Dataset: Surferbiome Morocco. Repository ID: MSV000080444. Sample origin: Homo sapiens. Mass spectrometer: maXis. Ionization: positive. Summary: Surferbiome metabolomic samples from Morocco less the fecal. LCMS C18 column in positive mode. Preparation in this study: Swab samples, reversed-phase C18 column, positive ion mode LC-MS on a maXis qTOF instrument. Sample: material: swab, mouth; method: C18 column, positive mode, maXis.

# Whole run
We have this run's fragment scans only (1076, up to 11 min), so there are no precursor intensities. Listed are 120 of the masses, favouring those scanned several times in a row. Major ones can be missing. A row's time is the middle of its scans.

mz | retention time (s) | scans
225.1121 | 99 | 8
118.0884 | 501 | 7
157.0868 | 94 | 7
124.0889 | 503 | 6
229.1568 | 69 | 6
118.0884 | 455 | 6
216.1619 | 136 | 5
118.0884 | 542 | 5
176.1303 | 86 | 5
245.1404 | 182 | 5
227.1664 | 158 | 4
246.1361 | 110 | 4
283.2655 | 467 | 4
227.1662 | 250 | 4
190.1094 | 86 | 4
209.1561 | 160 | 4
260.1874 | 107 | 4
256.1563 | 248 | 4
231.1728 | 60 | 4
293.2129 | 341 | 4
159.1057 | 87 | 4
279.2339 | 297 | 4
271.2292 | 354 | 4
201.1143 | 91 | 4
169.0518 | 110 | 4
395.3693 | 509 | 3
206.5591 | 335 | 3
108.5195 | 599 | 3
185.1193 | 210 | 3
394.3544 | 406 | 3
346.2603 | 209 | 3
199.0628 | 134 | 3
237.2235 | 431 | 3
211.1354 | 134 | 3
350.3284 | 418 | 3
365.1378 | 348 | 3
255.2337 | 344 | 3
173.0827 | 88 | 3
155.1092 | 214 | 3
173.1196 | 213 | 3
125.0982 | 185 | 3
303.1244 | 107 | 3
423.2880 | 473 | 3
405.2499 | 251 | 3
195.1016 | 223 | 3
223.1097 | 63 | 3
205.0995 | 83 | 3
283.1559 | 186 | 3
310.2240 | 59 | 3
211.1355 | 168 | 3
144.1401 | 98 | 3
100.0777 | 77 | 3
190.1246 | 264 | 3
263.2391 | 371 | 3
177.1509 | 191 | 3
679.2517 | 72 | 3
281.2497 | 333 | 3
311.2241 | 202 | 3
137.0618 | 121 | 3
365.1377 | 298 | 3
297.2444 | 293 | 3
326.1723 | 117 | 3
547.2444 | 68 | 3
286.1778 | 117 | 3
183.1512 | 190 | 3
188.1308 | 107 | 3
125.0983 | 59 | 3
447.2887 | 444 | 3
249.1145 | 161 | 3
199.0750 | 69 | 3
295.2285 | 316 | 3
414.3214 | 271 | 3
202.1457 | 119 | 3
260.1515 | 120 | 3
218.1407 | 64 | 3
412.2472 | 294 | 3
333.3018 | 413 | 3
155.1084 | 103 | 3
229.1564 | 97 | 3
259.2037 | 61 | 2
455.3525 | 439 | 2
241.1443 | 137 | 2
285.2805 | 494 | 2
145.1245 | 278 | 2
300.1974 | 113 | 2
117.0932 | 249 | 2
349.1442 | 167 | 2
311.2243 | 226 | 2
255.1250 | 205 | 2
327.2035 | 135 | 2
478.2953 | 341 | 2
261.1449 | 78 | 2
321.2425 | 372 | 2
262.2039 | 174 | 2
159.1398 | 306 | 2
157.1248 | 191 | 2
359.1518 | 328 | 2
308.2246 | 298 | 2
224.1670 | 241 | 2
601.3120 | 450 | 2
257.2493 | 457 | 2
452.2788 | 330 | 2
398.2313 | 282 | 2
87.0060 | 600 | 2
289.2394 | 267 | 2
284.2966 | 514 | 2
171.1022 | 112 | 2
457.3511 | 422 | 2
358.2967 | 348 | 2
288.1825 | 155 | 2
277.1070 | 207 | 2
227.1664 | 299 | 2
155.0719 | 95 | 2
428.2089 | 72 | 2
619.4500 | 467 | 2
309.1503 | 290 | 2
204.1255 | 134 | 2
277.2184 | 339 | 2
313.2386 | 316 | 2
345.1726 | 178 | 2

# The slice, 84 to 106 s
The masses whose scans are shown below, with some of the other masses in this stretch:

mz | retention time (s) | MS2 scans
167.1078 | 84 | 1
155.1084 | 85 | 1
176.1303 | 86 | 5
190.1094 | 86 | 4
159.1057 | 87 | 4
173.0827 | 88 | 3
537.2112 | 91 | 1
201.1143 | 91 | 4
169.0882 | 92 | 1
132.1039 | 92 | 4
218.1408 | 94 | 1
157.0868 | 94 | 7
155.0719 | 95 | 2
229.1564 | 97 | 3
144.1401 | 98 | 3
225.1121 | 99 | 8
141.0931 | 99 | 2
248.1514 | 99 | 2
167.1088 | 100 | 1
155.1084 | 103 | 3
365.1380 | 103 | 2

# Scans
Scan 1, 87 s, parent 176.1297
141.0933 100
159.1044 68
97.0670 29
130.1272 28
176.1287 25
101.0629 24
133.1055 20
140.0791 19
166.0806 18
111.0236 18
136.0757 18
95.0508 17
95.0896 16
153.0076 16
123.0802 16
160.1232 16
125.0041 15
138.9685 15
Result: Composition C8H18NO3+; not identified further.

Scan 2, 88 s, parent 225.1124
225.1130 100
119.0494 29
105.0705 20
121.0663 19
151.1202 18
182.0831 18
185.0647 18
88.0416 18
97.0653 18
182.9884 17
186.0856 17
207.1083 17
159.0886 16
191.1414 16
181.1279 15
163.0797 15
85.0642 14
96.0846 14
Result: Best ion formula, uncertain: C12H17O4+. A better scan would help confirm this. Some main peaks are unassigned, so the spectrum may be mixed.

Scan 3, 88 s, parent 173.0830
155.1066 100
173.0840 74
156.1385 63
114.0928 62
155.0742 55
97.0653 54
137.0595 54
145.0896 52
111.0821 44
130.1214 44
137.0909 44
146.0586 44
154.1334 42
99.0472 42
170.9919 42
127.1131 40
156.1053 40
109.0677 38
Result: Best ion formula, uncertain: C8H13O4+. A better scan would help confirm this. Some main peaks are unassigned, so the spectrum may be mixed.

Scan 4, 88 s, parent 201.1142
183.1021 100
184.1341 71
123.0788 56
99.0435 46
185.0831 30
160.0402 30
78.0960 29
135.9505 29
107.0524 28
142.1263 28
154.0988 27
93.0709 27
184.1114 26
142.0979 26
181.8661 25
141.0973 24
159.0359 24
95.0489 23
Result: Best ion formula, uncertain: C10H17O4+. Some main peaks are unassigned, so the spectrum may be mixed.

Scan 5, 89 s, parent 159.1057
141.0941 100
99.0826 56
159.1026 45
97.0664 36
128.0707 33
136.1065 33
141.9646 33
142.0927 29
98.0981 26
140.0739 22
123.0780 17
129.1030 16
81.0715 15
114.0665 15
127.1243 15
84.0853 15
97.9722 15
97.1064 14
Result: Neutral losses: H2O to 141.0941. By mass alone: 99.0826 C6H11O+.

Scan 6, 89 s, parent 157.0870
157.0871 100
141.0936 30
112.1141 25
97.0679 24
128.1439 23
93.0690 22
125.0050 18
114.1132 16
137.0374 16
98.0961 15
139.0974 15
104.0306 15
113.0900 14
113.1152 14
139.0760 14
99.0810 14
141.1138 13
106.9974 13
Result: Best ion formula, uncertain: C8H13O3+. Some main peaks are unassigned, so the spectrum may be mixed.

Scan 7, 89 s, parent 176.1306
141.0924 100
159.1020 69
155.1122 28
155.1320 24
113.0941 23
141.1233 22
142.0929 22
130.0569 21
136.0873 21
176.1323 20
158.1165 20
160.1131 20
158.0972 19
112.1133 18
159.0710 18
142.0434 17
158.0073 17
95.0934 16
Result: Composition C8H18NO3+; not identified further.

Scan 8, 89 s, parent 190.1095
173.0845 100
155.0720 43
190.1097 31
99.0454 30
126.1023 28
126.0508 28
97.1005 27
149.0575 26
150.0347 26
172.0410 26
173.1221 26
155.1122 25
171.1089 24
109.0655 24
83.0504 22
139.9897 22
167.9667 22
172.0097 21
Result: Best ion formula, uncertain: C8H16NO4+. Some main peaks are unassigned, so the spectrum may be mixed.

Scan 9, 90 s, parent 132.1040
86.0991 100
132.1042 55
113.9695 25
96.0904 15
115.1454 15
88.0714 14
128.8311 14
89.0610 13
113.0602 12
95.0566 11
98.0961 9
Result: Best ion formula, uncertain: C6H14NO2+. A better scan would help confirm this.

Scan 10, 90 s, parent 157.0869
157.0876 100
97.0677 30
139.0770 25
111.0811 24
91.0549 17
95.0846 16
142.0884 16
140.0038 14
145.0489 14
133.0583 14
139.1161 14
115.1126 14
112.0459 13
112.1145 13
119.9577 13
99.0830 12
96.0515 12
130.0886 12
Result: Best ion formula, uncertain: C8H13O3+.

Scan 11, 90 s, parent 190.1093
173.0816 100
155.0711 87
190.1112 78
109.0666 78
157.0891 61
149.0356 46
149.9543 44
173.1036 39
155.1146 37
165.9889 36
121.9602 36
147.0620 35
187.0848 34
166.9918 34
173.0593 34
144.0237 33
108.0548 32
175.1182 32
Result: Best ion formula, uncertain: C8H16NO4+. Some main peaks are unassigned, so the spectrum may be mixed.

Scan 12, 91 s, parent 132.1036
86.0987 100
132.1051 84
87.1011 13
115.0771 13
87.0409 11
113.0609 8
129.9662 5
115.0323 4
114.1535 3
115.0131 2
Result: Tentative formulas, best first: C6H14NO2+ 0.72. If right, neutral C6H13NO2, [M+H]+. If C6H14NO2+: fragment formulas: 115.0771 C6H11O2+, 86.0987 C5H12N+. Neutral losses: NH3 to 115.0771, CH2O2 to 86.0987.

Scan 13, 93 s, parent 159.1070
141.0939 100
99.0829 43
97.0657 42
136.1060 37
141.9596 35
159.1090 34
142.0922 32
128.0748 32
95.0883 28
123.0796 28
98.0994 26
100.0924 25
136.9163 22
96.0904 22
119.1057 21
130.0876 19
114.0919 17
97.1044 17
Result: Unknown.

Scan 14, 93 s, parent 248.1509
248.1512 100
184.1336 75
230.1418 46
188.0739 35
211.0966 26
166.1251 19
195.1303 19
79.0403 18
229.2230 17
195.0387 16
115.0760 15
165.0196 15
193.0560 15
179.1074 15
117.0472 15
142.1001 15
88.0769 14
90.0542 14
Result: Best ion formula, uncertain: C11H22NO5+.

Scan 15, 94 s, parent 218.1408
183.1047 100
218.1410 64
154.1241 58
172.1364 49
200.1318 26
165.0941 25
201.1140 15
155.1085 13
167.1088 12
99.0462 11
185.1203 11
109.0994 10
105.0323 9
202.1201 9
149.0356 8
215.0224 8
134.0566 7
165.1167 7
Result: Best ion formula, uncertain: C10H20NO4+. (p = 0.90).
Peak formulas, by exact mass:
- 99.0462 = C5H7O2+ (C5H13NO2 lost)
- 154.1241 = C9H16NO+ (CH2O2 + H2O lost)
- 155.1085 = C9H15O2+ (CH5NO2 lost)
- 165.0941 = C10H13O2+ (2 H2O + NH3 lost)
- 172.1364 = C9H18NO2+ (CH2O2 lost)
- 183.1047 = C10H15O3+ (H2O + NH3 lost)
- 200.1318 = C10H18NO3+ (H2O lost)
- 201.1140 = C10H17O4+ (NH3 lost)
- 218.1410 = C10H20NO4+ (precursor)

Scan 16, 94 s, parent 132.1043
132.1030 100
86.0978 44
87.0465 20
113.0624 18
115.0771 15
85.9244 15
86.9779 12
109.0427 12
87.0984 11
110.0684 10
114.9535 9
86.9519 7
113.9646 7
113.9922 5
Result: Composition C6H14NO2+; not identified further. A better scan would help confirm this.

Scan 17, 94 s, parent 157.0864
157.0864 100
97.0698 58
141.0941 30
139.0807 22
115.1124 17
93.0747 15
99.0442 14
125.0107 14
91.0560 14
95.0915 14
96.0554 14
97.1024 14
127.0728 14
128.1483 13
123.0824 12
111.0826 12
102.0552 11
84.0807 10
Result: By mass alone: 102.0552 C4H8NO2+, 97.1024 C7H13+, 84.0807 C5H10N+.

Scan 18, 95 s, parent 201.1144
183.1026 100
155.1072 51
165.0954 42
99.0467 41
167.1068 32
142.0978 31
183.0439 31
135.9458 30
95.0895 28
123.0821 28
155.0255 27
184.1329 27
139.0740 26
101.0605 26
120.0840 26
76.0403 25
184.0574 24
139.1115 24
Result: Best ion formula, uncertain: C10H17O4+.

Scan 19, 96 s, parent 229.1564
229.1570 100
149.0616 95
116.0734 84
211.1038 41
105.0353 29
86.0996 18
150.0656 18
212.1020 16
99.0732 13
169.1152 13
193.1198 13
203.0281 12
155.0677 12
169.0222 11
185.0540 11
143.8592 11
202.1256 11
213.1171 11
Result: Best ion formula, uncertain: C11H21N2O3+. This spectrum alone may not be enough to confirm it. Some main peaks are unassigned, so the spectrum may be mixed.

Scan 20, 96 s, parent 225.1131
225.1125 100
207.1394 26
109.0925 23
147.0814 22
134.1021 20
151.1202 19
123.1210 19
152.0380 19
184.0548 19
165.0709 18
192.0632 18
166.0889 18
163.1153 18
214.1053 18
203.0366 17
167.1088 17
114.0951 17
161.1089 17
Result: Best ion formula, uncertain: C12H17O4+. A better scan would help confirm this. Some main peaks are unassigned, so the spectrum may be mixed.

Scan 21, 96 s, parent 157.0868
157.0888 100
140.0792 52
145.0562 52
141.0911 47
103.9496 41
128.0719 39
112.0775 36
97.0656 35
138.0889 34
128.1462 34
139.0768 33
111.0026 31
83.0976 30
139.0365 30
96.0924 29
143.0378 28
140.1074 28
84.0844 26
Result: Best ion formula, uncertain: C8H13O3+. Some main peaks are unassigned, so the spectrum may be mixed.

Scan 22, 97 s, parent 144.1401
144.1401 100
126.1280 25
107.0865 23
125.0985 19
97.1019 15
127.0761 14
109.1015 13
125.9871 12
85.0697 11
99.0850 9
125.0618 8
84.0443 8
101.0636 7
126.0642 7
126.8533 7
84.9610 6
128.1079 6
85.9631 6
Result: Best ion formula, uncertain: C8H18NO+.

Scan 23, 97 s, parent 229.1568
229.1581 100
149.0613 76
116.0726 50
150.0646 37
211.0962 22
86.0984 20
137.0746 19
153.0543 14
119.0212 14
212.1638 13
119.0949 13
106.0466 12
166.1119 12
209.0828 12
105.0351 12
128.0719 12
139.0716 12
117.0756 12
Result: Best ion formula, uncertain: C11H21N2O3+. This spectrum alone may not be enough to confirm it. Some main peaks are unassigned, so the spectrum may be mixed.

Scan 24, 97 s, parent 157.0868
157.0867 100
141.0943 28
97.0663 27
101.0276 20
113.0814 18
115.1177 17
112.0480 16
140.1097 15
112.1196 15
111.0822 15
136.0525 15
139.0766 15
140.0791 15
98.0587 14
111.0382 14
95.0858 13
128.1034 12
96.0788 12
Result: Best ion formula, uncertain: C8H13O3+.

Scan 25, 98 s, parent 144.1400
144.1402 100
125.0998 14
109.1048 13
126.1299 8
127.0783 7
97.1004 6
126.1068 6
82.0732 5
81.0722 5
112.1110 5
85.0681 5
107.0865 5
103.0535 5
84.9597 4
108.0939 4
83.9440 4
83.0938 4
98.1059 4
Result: Neutral losses: H2O to 126.1299. By mass alone: 126.1299 C8H16N+.

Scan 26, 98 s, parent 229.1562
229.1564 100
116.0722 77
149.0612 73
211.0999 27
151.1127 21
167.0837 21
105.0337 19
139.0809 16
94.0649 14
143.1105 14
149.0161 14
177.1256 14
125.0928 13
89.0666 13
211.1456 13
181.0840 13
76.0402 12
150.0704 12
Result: Best ion formula, uncertain: C11H21N2O3+. Another ion of the same compound would help confirm this.

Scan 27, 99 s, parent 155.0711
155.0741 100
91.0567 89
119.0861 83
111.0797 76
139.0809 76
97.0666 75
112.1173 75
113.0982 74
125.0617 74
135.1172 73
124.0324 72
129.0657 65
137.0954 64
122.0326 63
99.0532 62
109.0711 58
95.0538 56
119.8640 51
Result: Best ion formula, uncertain: C8H11O3+. A better scan would help confirm this.

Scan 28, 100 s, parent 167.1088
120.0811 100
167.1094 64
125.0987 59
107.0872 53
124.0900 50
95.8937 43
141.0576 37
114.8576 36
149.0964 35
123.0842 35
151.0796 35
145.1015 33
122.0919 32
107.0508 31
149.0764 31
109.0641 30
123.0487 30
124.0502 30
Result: Neutral losses: C2H2O to 125.0987, C2H4O2 to 107.0872. By mass alone: 125.0987 C8H13O+, 107.0872 C8H11+.

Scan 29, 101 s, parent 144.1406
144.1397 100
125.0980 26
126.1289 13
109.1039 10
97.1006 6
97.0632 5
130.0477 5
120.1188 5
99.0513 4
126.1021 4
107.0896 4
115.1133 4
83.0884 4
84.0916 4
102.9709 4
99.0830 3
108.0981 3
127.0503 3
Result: Neutral losses: H2O + NH3 to 109.1039, C2H7N to 99.0830. By mass alone: 126.1289 C8H16N+, 99.0830 C6H11O+.

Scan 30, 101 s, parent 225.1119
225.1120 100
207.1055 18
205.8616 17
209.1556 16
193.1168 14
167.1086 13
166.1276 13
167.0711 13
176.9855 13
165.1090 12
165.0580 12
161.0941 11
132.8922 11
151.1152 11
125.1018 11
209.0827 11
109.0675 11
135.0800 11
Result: Best ion formula, uncertain: C12H17O4+. A better scan would help confirm this.

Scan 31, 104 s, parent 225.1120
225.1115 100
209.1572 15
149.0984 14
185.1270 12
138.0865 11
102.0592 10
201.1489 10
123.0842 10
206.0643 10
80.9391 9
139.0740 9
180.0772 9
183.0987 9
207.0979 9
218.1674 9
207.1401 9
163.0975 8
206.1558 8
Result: Best ion formula, uncertain: C12H17O4+. A better scan would help confirm this.

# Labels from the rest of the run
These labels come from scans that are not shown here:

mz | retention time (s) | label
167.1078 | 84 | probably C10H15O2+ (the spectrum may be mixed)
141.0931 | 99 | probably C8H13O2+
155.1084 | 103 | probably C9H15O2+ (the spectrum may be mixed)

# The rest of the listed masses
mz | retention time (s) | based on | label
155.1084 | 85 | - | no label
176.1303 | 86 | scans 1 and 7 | probably C8H18NO3+
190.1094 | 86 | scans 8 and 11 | tentatively C8H16NO4+ (the spectrum may be mixed)
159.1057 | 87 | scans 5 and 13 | no label
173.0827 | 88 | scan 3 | tentatively C8H13O4+ (the spectrum may be mixed)
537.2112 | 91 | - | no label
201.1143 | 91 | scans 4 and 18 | tentatively C10H17O4+ (the spectrum may be mixed)
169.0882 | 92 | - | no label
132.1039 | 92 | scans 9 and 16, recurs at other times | tentatively C6H14NO2+ (perhaps background, or a peak's tail)
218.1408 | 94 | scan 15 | tentatively C10H20NO4+
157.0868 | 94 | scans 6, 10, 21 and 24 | tentatively C8H13O3+ (the spectrum may be mixed)
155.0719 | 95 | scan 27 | tentatively C8H11O3+
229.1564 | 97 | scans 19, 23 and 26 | tentatively C11H21N2O3+ (the spectrum may be mixed)
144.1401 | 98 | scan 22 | tentatively C8H18NO+
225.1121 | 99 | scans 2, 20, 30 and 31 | tentatively C12H17O4+ (the spectrum may be mixed)
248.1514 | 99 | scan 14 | tentatively C11H22NO5+
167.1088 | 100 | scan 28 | no label
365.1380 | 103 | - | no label